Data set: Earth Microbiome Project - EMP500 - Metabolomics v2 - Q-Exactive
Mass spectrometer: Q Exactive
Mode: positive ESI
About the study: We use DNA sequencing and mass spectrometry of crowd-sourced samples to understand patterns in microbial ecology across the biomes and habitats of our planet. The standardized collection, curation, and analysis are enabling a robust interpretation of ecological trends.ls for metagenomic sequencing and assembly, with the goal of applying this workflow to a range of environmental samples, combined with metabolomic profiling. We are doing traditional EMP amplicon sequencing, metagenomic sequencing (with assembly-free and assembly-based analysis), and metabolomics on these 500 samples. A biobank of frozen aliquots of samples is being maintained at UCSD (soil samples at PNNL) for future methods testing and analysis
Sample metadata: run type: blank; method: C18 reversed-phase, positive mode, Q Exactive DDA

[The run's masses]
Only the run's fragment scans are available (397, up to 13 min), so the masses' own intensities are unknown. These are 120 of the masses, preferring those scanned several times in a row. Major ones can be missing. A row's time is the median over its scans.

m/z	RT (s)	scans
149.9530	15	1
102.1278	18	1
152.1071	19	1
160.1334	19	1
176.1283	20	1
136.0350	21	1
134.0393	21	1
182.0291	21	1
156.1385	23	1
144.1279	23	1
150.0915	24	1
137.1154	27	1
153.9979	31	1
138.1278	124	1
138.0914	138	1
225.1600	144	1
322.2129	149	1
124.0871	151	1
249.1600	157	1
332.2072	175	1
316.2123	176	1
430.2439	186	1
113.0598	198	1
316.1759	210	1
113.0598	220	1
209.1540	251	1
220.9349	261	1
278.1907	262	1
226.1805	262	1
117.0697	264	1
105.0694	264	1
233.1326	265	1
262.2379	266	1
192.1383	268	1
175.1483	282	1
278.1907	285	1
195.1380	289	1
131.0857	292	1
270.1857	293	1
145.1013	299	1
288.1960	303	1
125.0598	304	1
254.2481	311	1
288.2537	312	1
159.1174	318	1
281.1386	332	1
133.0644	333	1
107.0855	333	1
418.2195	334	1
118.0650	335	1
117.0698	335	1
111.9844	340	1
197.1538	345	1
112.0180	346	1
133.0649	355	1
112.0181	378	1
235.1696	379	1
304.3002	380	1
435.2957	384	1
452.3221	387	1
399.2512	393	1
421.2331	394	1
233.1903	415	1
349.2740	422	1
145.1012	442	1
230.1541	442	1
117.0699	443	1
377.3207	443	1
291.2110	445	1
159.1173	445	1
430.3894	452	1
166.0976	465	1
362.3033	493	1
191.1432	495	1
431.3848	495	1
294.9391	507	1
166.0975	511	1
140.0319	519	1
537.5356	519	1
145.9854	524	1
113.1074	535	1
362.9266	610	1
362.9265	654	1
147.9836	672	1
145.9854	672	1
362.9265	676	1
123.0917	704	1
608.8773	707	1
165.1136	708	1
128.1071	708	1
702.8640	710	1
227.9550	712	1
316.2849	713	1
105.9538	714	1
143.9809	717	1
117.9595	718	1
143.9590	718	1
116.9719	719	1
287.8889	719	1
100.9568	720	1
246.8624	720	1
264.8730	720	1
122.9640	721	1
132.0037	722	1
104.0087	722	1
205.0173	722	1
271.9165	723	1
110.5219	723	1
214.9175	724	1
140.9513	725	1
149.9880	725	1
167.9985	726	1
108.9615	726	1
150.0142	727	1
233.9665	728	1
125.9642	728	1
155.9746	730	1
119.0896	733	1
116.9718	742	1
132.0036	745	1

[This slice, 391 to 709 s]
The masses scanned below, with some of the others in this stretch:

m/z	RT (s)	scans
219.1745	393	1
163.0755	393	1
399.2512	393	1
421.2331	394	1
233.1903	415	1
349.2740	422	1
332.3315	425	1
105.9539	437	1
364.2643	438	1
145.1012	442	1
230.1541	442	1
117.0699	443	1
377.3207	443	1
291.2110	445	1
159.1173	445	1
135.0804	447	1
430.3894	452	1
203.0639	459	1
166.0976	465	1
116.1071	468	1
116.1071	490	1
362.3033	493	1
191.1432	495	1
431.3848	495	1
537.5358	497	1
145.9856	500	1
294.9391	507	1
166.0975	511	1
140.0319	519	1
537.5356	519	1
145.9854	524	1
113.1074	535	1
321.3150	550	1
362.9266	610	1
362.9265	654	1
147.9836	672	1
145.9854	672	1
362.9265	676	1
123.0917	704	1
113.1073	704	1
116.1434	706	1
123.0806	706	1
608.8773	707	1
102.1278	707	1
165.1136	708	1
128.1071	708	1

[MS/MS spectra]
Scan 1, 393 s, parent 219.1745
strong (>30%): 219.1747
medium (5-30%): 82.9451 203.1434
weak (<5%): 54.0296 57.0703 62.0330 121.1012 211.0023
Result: Composition C15H23O+; not identified further. (p = 1.00).
Annotated peaks: m/z 219.1747 C15H23O+ (precursor) | m/z 203.1434 C14H19O+ (loss of CH4) | m/z 121.1012 C9H13+ (loss of C6H10O) | m/z 57.0703 C4H9+

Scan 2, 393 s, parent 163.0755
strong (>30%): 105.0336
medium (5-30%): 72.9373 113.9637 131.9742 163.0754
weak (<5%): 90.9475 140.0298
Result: Composition C10H11O2+; not identified further. (p = 0.92).
Annotated peaks: m/z 163.0754 C10H11O2+ (precursor) | m/z 105.0336 C7H5O+ (loss of C3H6O)

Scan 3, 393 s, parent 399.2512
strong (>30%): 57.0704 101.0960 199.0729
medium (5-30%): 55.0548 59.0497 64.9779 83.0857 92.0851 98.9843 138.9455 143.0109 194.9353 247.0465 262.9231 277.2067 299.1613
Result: C18H39O7P, seen as [M+H]+; assigned to Tri(butoxyethyl)phosphate, CCCCOCCOP(=O)(OCCOCCCC)OCCOCCCC. (p = 0.95). Likely class: Organic phosphoric acids and derivatives.
Annotated peaks: m/z 299.1613 C12H28O6P+ | m/z 199.0729 C6H16O5P+ | m/z 143.0109 C2H8O5P+ | m/z 101.0960 C6H13O+ | m/z 98.9843 H4O4P+ | m/z 83.0857 C6H11+ | m/z 59.0497 C3H7O+ | m/z 57.0704 C4H9+ | m/z 55.0548 C4H7+
Chance of each structure for C18H39O7P [M+H]+: Tri(butoxyethyl)phosphate, CCCCOCCOP(=O)(OCCOCCCC)OCCOCCCC 95% | none of these 5%

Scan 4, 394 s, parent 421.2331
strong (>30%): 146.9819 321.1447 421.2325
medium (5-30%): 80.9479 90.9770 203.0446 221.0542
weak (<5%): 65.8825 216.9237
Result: Elutes with scan 3, and together they fit one molecule, C18H39O7P, as [M+H]+ there and [M+Na]+ here. That would make the ion C18H39NaO7P+.
Annotated peaks: m/z 421.2325 C18H39NaO7P+ (precursor) | m/z 321.1447 C12H27NaO6P+ | m/z 221.0542 C6H15NaO5P+ | m/z 203.0446 C6H13NaO4P+ | m/z 146.9819 C2H5NaO4P+
Chance of each structure for C18H39O7P [M+Na]+: Tri(butoxyethyl)phosphate, CCCCOCCOP(=O)(OCCOCCCC)OCCOCCCC 17% | none of these 83%

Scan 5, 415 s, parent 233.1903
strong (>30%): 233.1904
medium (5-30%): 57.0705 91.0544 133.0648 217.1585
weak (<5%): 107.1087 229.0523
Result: Composition C16H25O+; not identified further. (p = 0.95).
Annotated peaks: m/z 233.1904 C16H25O+ (precursor) | m/z 217.1585 C15H21O+ (loss of CH4) | m/z 133.0648 C9H9O+ | m/z 91.0544 C7H7+ | m/z 57.0705 C4H9+
Chance of each structure for C16H24O [M+H]+: p-Octylacetophenone, CCCCCCCCc1ccc(C(C)=O)cc1 11% | 1-[4-(6-methylheptyl)phenyl]ethanone, CC(=O)c1ccc(CCCCCC(C)C)cc1 5% | 1-(3-octylphenyl)ethanone, CCCCCCCCc1cccc(C(C)=O)c1 4% | none of these 80%

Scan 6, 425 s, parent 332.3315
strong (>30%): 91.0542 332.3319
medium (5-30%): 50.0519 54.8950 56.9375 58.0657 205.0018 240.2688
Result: Benzyl-dimethyl-tetradecylammonium, CCCCCCCCCCCCCC[N+](C)(C)Cc1ccccc1 or a close isomer (C23H42N, [M]+). (p = 0.94). Likely class: Benzene and substituted derivatives.
Annotated peaks: m/z 332.3319 C23H42N+ (precursor) | m/z 240.2688 C16H34N+ (loss of C7H8) | m/z 91.0542 C7H7+ | m/z 58.0657 C3H8N+

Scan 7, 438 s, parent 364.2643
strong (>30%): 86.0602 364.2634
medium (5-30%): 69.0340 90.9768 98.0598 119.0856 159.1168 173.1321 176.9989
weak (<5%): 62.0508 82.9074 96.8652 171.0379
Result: Composition C25H34NO+; not identified further. (p = 0.96).
Annotated peaks: m/z 364.2634 C25H34NO+ (precursor) | m/z 173.1321 C13H17+ | m/z 159.1168 C12H15+ | m/z 119.0856 C9H11+ | m/z 98.0598 C5H8NO+ | m/z 86.0602 C4H8NO+ | m/z 69.0340 C4H5O+

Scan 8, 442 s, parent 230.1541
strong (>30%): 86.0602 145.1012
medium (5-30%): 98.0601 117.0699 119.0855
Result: Composition C15H20NO+; not identified further. (p = 0.99).
Annotated peaks: m/z 145.1012 C11H13+ (loss of C4H7NO) | m/z 119.0855 C9H11+ | m/z 117.0699 C9H9+ | m/z 98.0601 C5H8NO+ | m/z 86.0602 C4H8NO+

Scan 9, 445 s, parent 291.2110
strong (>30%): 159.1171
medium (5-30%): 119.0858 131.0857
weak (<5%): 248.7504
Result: Composition C22H27+; not identified further. (p = 0.96).
Annotated peaks: m/z 159.1171 C12H15+ | m/z 131.0857 C10H11+ | m/z 119.0858 C9H11+

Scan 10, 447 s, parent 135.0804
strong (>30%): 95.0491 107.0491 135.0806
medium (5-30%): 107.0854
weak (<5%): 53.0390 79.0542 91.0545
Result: Composition C9H11O+; not identified further. (p = 1.00). Likely class: Phenol ethers.
Annotated peaks: m/z 135.0806 C9H11O+ (precursor) | m/z 107.0854 C8H11+ (loss of CO) | m/z 107.0491 C7H7O+ (loss of C2H4) | m/z 95.0491 C6H7O+ (loss of C3H4) | m/z 79.0542 C6H7+ (loss of C3H4O) | m/z 53.0390 C4H5+ (loss of C5H6O)

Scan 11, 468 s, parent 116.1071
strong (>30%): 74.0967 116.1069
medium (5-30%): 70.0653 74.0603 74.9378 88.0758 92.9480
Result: Composition C6H14NO+; not identified further. (p = 1.00).
Annotated peaks: m/z 116.1069 C6H14NO+ (precursor) | m/z 88.0758 C4H10NO+ (loss of C2H4) | m/z 74.0967 C4H12N+ (loss of C2H2O) | m/z 74.0603 C3H8NO+ (loss of C3H6) | m/z 70.0653 C4H8N+ (loss of C2H6O)

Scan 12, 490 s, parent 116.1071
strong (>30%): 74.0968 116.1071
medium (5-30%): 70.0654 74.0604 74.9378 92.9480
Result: Composition C6H14NO+; not identified further. (p = 1.00).
Annotated peaks: m/z 116.1071 C6H14NO+ (precursor) | m/z 74.0968 C4H12N+ (loss of C2H2O) | m/z 74.0604 C3H8NO+ (loss of C3H6) | m/z 70.0654 C4H8N+ (loss of C2H6O)

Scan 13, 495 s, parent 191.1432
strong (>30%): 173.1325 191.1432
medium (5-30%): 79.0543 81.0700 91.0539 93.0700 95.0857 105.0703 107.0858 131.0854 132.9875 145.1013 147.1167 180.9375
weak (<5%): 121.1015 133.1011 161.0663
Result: Composition C13H19O+; not identified further. (p = 1.00).
Annotated peaks: m/z 191.1432 C13H19O+ (precursor) | m/z 173.1325 C13H17+ (loss of H2O) | m/z 147.1167 C11H15+ (loss of C2H4O) | m/z 145.1013 C11H13+ (loss of C2H6O) | m/z 133.1011 C10H13+ (loss of C3H6O) | m/z 131.0854 C10H11+ (loss of C3H8O) | m/z 121.1015 C9H13+ (loss of C4H6O) | m/z 107.0858 C8H11+ (loss of C5H8O) | m/z 105.0703 C8H9+ (loss of C5H10O) | m/z 95.0857 C7H11+ (loss of C6H8O) | m/z 93.0700 C7H9+ (loss of C6H10O) | m/z 91.0539 C7H7+ | m/z 81.0700 C6H9+ | m/z 79.0543 C6H7+

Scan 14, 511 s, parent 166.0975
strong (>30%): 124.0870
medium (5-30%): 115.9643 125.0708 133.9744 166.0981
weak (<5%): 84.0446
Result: C8H12N3O+; most likely C8H11N3O as [M+H]+. No structure assigned. (p = 0.94).
Annotated peaks: m/z 166.0981 C8H12N3O+ (precursor) | m/z 125.0708 C6H9N2O+ (loss of C2H3N) | m/z 124.0870 C6H10N3+ (loss of C2H2O)
Chance of each structure for C8H11N3O [M+H]+: CC(=O)Nc1ccc(C)c(N)n1 (in silico) 7% | CC(=O)Nc1cc(C)cc(N)n1 (in silico) 4% | CC(=O)Nc1nc(N)ccc1C (in silico) 3% | none of these 86%

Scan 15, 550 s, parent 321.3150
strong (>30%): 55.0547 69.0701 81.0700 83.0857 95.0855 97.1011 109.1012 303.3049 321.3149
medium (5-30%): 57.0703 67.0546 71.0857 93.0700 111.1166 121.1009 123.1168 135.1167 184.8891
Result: Composition C22H41O+; not identified further. (p = 1.00). Likely class: Fatty Acyls.
Annotated peaks: m/z 321.3149 C22H41O+ (precursor) | m/z 303.3049 C22H39+ (loss of H2O) | m/z 135.1167 C10H15+ | m/z 123.1168 C9H15+ | m/z 121.1009 C9H13+ | m/z 111.1166 C8H15+ | m/z 109.1012 C8H13+ | m/z 97.1011 C7H13+ | m/z 95.0855 C7H11+ | m/z 93.0700 C7H9+ | m/z 83.0857 C6H11+ | m/z 81.0700 C6H9+ | m/z 71.0857 C5H11+ | m/z 69.0701 C5H9+ | m/z 67.0546 C5H7+ | m/z 57.0703 C4H9+ | m/z 55.0547 C4H7+

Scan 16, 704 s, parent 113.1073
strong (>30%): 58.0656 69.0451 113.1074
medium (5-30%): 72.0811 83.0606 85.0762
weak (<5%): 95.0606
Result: C6H13N2+; most likely C6H12N2 as [M+H]+. No structure assigned. (p = 0.81). Likely class: Organonitrogen compounds.
Annotated peaks: m/z 113.1074 C6H13N2+ (precursor) | m/z 85.0762 C4H9N2+ (loss of C2H4) | m/z 83.0606 C4H7N2+ (loss of C2H6) | m/z 72.0811 C4H10N+ (loss of C2H3N) | m/z 69.0451 C3H5N2+ (loss of C3H8) | m/z 58.0656 C3H8N+ (loss of C3H5N)
Chance of each structure for C6H13N2 [M]+: cyanomethyl-ethyl-dimethylazanium, CC[N+](C)(C)CC#N 15% | none of these 85%

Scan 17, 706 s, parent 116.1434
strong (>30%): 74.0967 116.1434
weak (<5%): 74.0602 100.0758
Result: C7H18N+; most likely C7H17N as [M+H]+. No structure assigned. (p = 0.96). Likely class: Organonitrogen compounds.
Annotated peaks: m/z 116.1434 C7H18N+ (precursor) | m/z 74.0967 C4H12N+ (loss of C3H6)

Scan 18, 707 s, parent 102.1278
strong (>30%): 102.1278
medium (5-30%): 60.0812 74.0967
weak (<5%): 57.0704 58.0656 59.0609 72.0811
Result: Composition C6H16N+; not identified further. (p = 1.00). Likely class: Organonitrogen compounds.
Annotated peaks: m/z 102.1278 C6H16N+ (precursor) | m/z 74.0967 C4H12N+ (loss of C2H4) | m/z 72.0811 C4H10N+ (loss of C2H6) | m/z 60.0812 C3H10N+ (loss of C3H6) | m/z 58.0656 C3H8N+ (loss of C3H8) | m/z 57.0704 C4H9+ (loss of C2H7N)

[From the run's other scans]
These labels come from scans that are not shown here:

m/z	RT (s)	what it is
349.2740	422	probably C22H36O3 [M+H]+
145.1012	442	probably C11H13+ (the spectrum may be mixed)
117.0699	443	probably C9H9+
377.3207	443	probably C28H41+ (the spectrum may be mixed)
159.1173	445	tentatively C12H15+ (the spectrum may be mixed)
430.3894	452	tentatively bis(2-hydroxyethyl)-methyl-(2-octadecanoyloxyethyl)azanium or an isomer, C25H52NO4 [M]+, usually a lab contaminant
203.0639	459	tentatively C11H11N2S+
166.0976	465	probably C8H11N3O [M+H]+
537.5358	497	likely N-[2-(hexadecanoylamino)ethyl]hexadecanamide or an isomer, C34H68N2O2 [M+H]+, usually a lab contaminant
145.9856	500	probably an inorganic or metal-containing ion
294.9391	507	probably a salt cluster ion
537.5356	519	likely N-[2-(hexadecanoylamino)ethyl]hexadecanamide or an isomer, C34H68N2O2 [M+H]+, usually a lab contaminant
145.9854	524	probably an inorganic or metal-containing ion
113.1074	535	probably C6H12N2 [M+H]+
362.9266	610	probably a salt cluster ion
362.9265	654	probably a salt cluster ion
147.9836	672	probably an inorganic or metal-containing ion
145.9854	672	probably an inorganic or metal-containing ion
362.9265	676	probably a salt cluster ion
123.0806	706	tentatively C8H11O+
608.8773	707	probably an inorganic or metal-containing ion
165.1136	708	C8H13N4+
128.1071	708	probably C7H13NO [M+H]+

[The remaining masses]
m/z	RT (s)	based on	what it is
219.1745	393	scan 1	C15H23O+
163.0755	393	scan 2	C10H11O2+
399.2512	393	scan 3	Tri(butoxyethyl)phosphate, C18H39O7P [M+H]+, usually a lab contaminant
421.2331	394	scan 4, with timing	probably [M+Na]+ of the molecule that gives 399.2512 (Tri(butoxyethyl)phosphate), usually a lab contaminant
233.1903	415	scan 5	C16H25O+
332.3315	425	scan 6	Benzyl-dimethyl-tetradecylammonium or an isomer, C23H42N [M]+, usually a lab contaminant
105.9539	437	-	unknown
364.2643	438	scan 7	C25H34NO+
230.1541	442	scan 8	C15H20NO+
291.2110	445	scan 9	C22H27+
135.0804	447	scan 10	C9H11O+
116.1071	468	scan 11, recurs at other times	C6H14NO+ (perhaps background, or a peak's tail)
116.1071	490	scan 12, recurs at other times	C6H14NO+ (perhaps background, or a peak's tail)
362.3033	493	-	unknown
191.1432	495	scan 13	C13H19O+
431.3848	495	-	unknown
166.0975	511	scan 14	probably C8H11N3O [M+H]+
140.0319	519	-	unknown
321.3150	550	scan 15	C22H41O+
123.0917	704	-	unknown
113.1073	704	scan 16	probably C6H12N2 [M+H]+
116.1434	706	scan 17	probably C7H17N [M+H]+
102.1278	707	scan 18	C6H16N+

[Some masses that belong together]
- At 393 s, 2 masses probably come from one molecule, Tri(butoxyethyl)phosphate (C18H39O7P), usually a lab contaminant: 399.2512 [M+H]+ and 421.2331 [M+Na]+.